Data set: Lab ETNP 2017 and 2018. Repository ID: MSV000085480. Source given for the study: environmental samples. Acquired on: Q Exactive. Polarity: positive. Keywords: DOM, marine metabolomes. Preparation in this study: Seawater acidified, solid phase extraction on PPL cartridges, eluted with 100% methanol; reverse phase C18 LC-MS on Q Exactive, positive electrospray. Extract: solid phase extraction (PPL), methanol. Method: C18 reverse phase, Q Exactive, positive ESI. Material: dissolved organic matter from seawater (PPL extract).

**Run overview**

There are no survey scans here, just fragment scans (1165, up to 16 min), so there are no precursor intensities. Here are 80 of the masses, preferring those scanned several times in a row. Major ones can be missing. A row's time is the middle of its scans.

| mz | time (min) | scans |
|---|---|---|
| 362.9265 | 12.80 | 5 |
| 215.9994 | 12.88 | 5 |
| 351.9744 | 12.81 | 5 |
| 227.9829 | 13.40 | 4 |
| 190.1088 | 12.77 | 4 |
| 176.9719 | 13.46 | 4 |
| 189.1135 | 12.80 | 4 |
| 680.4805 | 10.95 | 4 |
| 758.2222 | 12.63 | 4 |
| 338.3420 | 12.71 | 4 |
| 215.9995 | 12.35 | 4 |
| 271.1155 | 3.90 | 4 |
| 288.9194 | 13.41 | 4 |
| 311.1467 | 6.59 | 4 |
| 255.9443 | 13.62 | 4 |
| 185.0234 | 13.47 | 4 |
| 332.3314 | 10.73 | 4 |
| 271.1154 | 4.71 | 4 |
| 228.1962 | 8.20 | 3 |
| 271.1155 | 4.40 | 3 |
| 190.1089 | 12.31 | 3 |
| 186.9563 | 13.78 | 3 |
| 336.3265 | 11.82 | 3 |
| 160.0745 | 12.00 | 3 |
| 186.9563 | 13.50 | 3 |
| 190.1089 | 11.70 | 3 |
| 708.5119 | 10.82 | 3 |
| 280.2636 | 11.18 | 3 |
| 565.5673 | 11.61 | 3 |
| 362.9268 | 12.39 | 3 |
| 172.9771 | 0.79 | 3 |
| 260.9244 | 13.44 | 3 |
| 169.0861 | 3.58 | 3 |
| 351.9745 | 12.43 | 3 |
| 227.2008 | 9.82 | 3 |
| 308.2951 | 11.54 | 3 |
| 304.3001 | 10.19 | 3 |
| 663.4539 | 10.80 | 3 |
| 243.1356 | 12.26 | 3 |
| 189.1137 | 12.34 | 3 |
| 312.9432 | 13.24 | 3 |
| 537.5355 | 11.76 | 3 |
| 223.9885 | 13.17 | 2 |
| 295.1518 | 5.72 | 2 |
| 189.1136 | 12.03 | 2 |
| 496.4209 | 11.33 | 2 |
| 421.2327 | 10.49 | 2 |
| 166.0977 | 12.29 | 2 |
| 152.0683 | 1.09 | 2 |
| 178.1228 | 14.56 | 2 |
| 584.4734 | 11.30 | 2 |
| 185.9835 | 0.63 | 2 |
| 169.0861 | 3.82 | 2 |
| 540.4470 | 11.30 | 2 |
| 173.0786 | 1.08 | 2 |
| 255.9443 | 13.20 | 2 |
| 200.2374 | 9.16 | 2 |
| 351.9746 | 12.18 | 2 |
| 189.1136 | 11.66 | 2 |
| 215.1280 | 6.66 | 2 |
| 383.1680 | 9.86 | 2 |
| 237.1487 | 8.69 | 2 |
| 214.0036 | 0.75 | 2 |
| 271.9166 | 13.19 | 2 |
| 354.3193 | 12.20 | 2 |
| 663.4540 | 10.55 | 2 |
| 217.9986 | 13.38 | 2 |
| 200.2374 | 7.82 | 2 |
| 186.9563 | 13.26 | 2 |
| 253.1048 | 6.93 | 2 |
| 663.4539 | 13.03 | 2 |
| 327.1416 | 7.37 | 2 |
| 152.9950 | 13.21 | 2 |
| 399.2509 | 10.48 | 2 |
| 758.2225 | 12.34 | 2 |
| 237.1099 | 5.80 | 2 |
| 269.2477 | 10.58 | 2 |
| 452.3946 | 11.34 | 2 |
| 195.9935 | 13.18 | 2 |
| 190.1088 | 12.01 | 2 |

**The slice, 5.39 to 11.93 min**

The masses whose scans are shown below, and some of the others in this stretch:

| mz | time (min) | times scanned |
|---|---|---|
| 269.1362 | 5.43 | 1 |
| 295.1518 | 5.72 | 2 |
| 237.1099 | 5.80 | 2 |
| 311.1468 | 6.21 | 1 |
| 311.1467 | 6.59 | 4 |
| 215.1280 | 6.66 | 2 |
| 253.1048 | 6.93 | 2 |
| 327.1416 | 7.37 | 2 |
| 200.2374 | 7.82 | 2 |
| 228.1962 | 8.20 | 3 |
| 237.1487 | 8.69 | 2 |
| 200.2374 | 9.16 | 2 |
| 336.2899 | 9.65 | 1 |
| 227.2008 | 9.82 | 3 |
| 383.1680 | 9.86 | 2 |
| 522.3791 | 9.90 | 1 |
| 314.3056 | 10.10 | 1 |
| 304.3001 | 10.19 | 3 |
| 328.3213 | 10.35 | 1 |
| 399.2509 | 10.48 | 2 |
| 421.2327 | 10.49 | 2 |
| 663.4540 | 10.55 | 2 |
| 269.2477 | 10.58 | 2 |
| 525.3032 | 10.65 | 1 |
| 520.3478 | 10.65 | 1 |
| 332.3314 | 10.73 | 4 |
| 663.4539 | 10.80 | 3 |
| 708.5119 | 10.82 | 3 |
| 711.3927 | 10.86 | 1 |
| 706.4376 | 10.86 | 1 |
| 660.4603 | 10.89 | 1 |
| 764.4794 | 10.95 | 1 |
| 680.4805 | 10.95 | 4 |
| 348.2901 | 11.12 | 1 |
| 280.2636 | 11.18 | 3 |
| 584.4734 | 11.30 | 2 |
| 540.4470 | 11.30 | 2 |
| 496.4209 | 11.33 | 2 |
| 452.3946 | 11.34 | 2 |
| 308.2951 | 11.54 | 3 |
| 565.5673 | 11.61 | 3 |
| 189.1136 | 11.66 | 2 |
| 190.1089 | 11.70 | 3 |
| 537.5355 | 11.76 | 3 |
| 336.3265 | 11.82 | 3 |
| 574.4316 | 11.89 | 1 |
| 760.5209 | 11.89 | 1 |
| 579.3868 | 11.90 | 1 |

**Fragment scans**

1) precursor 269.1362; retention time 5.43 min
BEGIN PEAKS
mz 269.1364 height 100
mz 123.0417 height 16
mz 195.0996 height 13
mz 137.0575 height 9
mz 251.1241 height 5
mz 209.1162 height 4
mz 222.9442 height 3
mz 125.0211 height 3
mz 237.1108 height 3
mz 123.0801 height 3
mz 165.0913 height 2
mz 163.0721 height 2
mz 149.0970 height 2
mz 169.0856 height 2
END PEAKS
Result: Likely formula C12H22O5 ([M+Na]+, ion C12H22NaO5+).
Peaks: 123.0417 C5H8NaO2+; 123.0801 C8H11O+; 125.0211 C4H6NaO3+; 137.0575 C6H10NaO2+; 149.0970 C10H13O+; 165.0913 C10H13O2+; 169.0856 C9H13O3+; 195.0996 C9H16NaO3+; 237.1108 C11H18NaO4+; 269.1364 C12H22NaO5+ precursor

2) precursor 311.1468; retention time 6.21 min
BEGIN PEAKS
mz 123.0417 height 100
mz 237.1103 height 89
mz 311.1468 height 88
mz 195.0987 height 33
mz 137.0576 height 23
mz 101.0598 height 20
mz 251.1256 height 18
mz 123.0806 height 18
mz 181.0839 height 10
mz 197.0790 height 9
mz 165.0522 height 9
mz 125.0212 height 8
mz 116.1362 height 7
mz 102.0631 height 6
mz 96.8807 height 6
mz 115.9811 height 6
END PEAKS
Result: Likely formula C14H24O6 ([M+Na]+, ion C14H24NaO6+).
Peaks: 101.0598 C5H9O2+; 123.0417 C5H8NaO2+; 123.0806 C8H11O+; 125.0212 C4H6NaO3+; 137.0576 C6H10NaO2+; 165.0522 C7H10NaO3+; 181.0839 C8H14NaO3+; 195.0987 C9H16NaO3+; 197.0790 C8H14NaO4+; 237.1103 C11H18NaO4+; 251.1256 C12H20NaO4+; 311.1468 C14H24NaO6+ precursor

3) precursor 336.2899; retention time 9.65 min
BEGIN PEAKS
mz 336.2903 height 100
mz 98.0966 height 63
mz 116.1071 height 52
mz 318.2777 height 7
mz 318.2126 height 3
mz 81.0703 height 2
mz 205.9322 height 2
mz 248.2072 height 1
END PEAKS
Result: Likely formula C21H37NO2 ([M+H]+, ion C21H38NO2+).
Peaks: 98.0966 C6H12N+; 116.1071 C6H14NO+; 336.2903 C21H38NO2+ precursor

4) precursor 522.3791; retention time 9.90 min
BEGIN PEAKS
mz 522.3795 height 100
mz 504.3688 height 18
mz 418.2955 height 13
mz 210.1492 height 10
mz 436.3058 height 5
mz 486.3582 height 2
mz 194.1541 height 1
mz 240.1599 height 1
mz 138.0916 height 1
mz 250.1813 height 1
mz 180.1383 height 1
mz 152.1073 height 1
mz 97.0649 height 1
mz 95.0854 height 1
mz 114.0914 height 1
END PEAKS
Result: The ion is C30H52NO6+.
Peaks: 138.0916 C8H12NO+; 180.1383 C11H18NO+; 194.1541 C12H20NO+; 210.1492 C12H20NO2+; 240.1599 C13H22NO3+; 250.1813 C15H24NO2+; 418.2955 C25H40NO4+; 436.3058 C25H42NO5+; 486.3582 C30H48NO4+; 504.3688 C30H50NO5+; 522.3795 C30H52NO6+ precursor

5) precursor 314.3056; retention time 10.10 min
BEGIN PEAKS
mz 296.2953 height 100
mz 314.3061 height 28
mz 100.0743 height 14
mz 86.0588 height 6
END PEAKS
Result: Likely formula C19H39NO2 ([M+H]+, ion C19H40NO2+).
Peaks: 296.2953 C19H38NO+; 314.3061 C19H40NO2+ precursor

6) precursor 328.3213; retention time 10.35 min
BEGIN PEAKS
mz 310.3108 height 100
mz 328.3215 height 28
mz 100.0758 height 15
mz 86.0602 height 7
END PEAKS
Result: Likely formula C20H41NO2 ([M+H]+, ion C20H42NO2+).
Peaks: 86.0602 C4H8NO+; 100.0758 C5H10NO+; 310.3108 C20H40NO+; 328.3215 C20H42NO2+ precursor

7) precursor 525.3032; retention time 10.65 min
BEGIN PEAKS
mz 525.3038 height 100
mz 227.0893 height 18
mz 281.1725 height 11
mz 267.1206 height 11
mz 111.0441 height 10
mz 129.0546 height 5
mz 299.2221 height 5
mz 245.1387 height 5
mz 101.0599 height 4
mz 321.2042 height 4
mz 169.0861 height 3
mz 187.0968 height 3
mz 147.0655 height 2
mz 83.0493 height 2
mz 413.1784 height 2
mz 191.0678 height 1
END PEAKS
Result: Likely formula C26H46O9 ([M+Na]+, ion C26H46NaO9+).
Peaks: 83.0493 C5H7O+; 101.0599 C5H9O2+; 111.0441 C6H7O2+; 129.0546 C6H9O3+; 147.0655 C6H11O4+; 169.0861 C9H13O3+; 187.0968 C9H15O4+; 191.0678 C9H12NaO3+; 227.0893 C9H16NaO5+; 245.1387 C12H21O5+; 267.1206 C12H20NaO5+; 281.1725 C14H26NaO4+; 299.2221 C17H31O4+; 321.2042 C17H30NaO4+; 413.1784 C18H30NaO9+; 525.3038 C26H46NaO9+ precursor

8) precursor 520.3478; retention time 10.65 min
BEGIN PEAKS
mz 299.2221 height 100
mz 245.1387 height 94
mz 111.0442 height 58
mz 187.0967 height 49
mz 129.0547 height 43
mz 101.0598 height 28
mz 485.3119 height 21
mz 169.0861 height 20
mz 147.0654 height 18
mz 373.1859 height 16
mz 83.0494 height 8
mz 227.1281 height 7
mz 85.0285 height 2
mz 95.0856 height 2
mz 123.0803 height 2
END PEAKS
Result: Comes out with scan 7, and the two masses fit one molecule, C26H46O9, as [M+Na]+ there and [M+NH4]+ here. That would make the ion C26H50NO9+.
Peaks: 83.0494 C5H7O+; 101.0598 C5H9O2+; 111.0442 C6H7O2+; 129.0547 C6H9O3+; 147.0654 C6H11O4+; 169.0861 C9H13O3+; 187.0967 C9H15O4+; 227.1281 C12H19O4+; 245.1387 C12H21O5+; 299.2221 C17H31O4+; 485.3119 C26H45O8+

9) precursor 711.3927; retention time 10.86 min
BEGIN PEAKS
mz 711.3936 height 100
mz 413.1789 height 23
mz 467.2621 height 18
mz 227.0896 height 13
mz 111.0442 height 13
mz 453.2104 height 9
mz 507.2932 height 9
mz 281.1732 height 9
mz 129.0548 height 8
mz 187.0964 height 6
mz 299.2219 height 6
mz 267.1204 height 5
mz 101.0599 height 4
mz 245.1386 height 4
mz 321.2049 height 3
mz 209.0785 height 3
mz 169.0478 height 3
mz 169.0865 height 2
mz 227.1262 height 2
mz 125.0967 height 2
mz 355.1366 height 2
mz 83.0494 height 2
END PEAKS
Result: Likely formula C35H60O13 ([M+Na]+, ion C35H60NaO13+).
Peaks: 83.0494 C5H7O+; 101.0599 C5H9O2+; 111.0442 C6H7O2+; 125.0967 C8H13O+; 129.0548 C6H9O3+; 169.0478 C6H10NaO4+; 169.0865 C9H13O3+; 187.0964 C9H15O4+; 209.0785 C9H14NaO4+; 227.0896 C9H16NaO5+; 227.1262 C10H20NaO4+; 245.1386 C12H21O5+; 267.1204 C12H20NaO5+; 281.1732 C14H26NaO4+; 299.2219 C17H31O4+; 321.2049 C17H30NaO4+; 355.1366 C15H24NaO8+; 413.1789 C18H30NaO9+; 453.2104 C21H34NaO9+; 467.2621 C23H40NaO8+; 507.2932 C26H44NaO8+; 711.3936 C35H60NaO13+ precursor

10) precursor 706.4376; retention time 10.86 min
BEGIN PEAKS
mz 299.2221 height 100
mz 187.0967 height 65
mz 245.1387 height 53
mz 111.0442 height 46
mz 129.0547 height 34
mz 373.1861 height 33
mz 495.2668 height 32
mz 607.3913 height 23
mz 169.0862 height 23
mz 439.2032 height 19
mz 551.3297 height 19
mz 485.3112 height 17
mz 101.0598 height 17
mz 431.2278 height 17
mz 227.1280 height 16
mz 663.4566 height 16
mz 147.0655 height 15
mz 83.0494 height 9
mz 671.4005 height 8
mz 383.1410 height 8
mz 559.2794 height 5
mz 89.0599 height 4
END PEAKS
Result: Comes out with scan 9, and together they fit one molecule, C35H60O13, as [M+Na]+ there and [M+NH4]+ here. So this ion is probably C35H64NO13+.
Peaks: 83.0494 C5H7O+; 89.0599 C4H9O2+; 101.0598 C5H9O2+; 111.0442 C6H7O2+; 129.0547 C6H9O3+; 147.0655 C6H11O4+; 169.0862 C9H13O3+; 187.0967 C9H15O4+; 227.1280 C12H19O4+; 245.1387 C12H21O5+; 299.2221 C17H31O4+; 373.1861 C18H29O8+; 431.2278 C21H35O9+; 485.3112 C26H45O8+; 671.4005 C35H59O12+

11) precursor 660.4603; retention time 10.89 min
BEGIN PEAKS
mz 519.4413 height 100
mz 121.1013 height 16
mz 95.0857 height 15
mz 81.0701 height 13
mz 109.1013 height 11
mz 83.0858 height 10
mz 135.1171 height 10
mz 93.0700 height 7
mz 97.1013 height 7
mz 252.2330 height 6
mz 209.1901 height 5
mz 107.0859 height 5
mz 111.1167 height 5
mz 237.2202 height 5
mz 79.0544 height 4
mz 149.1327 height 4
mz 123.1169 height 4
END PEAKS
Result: [M+H]+ of PE 30:2, C35H66NO8P (rule-based lipid annotation).
Peaks: 79.0544 C6H7+; 81.0701 C6H9+; 83.0858 C6H11+; 93.0700 C7H9+; 95.0857 C7H11+; 97.1013 C7H13+; 107.0859 C8H11+; 109.1013 C8H13+; 111.1167 C8H15+; 121.1013 C9H13+; 135.1171 C10H15+; 149.1327 C11H17+; 209.1901 C14H25O+; 252.2330 C16H30NO+; 519.4413 C33H59O4+

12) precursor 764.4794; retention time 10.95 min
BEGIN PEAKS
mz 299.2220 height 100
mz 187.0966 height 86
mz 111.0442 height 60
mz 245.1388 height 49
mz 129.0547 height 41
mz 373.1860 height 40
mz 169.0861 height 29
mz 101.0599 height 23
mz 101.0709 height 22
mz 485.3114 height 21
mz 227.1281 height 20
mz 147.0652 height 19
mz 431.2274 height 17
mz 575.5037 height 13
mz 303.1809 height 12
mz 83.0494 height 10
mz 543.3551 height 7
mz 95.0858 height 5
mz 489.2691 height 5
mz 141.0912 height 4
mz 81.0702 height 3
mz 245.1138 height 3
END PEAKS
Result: Likely formula C38H66O14 ([M+NH4]+, ion C38H70NO14+). Likely class: Carboxylic acids and derivatives.
Peaks: 83.0494 C5H7O+; 95.0858 C7H11+; 101.0599 C5H9O2+; 111.0442 C6H7O2+; 129.0547 C6H9O3+; 147.0652 C6H11O4+; 169.0861 C9H13O3+; 187.0966 C9H15O4+; 227.1281 C12H19O4+; 245.1388 C12H21O5+; 299.2220 C17H31O4+; 303.1809 C15H27O6+; 373.1860 C18H29O8+; 431.2274 C21H35O9+; 485.3114 C26H45O8+; 489.2691 C24H41O10+; 543.3551 C29H51O9+

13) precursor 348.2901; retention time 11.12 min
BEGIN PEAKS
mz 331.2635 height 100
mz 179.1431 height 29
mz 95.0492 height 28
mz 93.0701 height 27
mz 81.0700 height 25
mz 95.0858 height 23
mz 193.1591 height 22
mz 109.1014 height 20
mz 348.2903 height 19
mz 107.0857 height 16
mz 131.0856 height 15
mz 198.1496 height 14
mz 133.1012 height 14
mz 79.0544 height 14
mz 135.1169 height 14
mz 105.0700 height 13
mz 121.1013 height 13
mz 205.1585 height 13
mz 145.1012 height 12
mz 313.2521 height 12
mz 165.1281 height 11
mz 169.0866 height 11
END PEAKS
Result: The ion is C22H38NO2+.
Peaks: 79.0544 C6H7+; 81.0700 C6H9+; 93.0701 C7H9+; 95.0492 C6H7O+; 95.0858 C7H11+; 105.0700 C8H9+; 107.0857 C8H11+; 109.1014 C8H13+; 121.1013 C9H13+; 131.0856 C10H11+; 133.1012 C10H13+; 135.1169 C10H15+; 145.1012 C11H13+; 165.1281 C11H17O+; 179.1431 C12H19O+; 193.1591 C13H21O+; 198.1496 C11H20NO2+; 205.1585 C14H21O+; 313.2521 C22H33O+; 331.2635 C22H35O2+; 348.2903 C22H38NO2+ precursor

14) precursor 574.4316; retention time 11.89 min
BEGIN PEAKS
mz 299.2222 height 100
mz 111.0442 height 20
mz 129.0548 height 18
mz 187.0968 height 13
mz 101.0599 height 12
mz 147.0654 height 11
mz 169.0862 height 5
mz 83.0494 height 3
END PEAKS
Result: The ion is C31H60NO8+.
Peaks: 101.0599 C5H9O2+; 111.0442 C6H7O2+; 129.0548 C6H9O3+; 147.0654 C6H11O4+; 169.0862 C9H13O3+; 187.0968 C9H15O4+; 299.2222 C17H31O4+

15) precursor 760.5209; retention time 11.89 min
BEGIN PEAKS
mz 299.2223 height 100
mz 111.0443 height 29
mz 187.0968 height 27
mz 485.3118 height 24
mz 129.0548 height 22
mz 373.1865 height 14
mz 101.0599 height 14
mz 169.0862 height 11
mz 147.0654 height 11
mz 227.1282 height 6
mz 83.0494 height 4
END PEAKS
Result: Likely formula C40H70O12 ([M+NH4]+, ion C40H74NO12+). Likely class: Carboxylic acids and derivatives.
Peaks: 83.0494 C5H7O+; 101.0599 C5H9O2+; 111.0443 C6H7O2+; 129.0548 C6H9O3+; 147.0654 C6H11O4+; 169.0862 C9H13O3+; 187.0968 C9H15O4+; 227.1282 C12H19O4+; 299.2223 C17H31O4+; 373.1865 C18H29O8+; 485.3118 C26H45O8+

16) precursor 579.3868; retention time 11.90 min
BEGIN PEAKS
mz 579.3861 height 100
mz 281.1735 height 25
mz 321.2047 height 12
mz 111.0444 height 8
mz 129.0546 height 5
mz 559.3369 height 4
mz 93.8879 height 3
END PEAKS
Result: Likely formula C31H56O8 ([M+Na]+, ion C31H56NaO8+).
Peaks: 111.0444 C6H7O2+; 129.0546 C6H9O3+; 281.1735 C14H26NaO4+; 321.2047 C17H30NaO4+; 579.3861 C31H56NaO8+ precursor

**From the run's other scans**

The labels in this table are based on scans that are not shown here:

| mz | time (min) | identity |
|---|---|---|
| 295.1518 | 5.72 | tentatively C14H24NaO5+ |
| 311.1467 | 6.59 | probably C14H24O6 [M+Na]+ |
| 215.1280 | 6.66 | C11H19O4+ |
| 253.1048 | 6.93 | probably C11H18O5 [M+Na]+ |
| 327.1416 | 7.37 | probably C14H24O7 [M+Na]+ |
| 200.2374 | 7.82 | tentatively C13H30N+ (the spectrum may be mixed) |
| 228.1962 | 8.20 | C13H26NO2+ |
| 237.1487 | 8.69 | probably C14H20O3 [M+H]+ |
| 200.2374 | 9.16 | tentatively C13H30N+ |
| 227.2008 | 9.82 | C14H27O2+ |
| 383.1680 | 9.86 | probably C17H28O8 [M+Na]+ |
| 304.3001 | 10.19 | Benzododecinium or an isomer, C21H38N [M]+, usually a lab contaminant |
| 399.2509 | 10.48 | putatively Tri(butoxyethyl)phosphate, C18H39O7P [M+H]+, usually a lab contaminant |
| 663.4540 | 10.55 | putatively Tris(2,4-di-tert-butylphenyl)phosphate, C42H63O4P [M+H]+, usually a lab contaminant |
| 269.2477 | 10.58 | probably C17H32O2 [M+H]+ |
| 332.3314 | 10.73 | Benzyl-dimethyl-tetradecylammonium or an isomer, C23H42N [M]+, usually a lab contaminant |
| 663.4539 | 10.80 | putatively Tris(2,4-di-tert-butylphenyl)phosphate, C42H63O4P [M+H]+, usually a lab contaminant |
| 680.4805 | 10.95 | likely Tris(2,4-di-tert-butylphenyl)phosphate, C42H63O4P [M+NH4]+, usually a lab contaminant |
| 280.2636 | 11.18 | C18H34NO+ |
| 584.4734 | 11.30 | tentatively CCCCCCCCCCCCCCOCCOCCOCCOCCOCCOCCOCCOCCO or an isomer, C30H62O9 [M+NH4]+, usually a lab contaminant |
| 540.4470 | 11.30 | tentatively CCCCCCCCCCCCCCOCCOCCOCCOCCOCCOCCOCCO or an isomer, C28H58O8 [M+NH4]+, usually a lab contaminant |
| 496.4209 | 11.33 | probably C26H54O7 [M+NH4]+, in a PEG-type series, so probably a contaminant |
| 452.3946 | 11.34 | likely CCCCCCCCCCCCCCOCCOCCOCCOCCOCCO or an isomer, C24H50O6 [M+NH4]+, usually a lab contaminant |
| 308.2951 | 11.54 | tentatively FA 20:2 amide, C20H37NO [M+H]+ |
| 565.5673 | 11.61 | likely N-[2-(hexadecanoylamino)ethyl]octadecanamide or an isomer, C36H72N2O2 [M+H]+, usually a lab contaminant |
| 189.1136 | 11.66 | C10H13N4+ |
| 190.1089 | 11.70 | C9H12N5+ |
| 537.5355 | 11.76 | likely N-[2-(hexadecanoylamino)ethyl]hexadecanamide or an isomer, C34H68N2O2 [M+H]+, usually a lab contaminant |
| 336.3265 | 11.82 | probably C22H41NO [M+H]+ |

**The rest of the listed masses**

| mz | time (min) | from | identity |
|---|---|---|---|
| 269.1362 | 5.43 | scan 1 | probably C12H22O5 [M+Na]+ |
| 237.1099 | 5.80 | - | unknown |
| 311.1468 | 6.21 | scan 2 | probably C14H24O6 [M+Na]+ |
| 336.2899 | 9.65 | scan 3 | probably C21H37NO2 [M+H]+ |
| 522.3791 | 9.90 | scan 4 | C30H52NO6+ |
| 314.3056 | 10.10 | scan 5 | probably C19H39NO2 [M+H]+ |
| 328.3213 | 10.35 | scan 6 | probably C20H41NO2 [M+H]+ |
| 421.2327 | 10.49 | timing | probably [M+Na]+ of the molecule that gives 399.2509 (putatively Tri(butoxyethyl)phosphate), usually a lab contaminant |
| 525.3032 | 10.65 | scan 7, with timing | probably [M+Na]+ of the molecule that gives 520.3478 (C26H46O9) |
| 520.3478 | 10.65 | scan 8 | probably C26H46O9 [M+NH4]+ |
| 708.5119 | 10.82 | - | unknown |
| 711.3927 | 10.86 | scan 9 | probably C35H60O13 [M+Na]+ |
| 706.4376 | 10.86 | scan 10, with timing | probably [M+NH4]+ of the molecule that gives 711.3927 (C35H60O13) |
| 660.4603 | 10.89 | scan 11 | PE 30:2, C35H66NO8P [M+H]+ |
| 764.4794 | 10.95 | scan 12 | probably C38H66O14 [M+NH4]+ |
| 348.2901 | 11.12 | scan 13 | C22H38NO2+ |
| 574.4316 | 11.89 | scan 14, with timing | probably [M+NH4]+ of the molecule that gives 579.3868 (C31H56O8) |
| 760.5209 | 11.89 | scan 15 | probably C40H70O12 [M+NH4]+ |
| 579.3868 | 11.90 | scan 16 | probably C31H56O8 [M+Na]+ |

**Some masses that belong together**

- At 10.48 min, 2 masses probably come from one molecule, putatively Tri(butoxyethyl)phosphate (C18H39O7P), usually a lab contaminant: 399.2509 [M+H]+ and 421.2327 [M+Na]+.
- At 10.65 min, 2 masses probably come from one molecule, C26H46O9: 520.3478 [M+NH4]+ and 525.3032 [M+Na]+.
- At 10.86 min, 2 masses probably come from one molecule, C35H60O13: 711.3927 [M+Na]+ and 706.4376 [M+NH4]+.
- At 11.90 min, 2 masses probably come from one molecule, C31H56O8: 579.3868 [M+Na]+ and 574.4316 [M+NH4]+.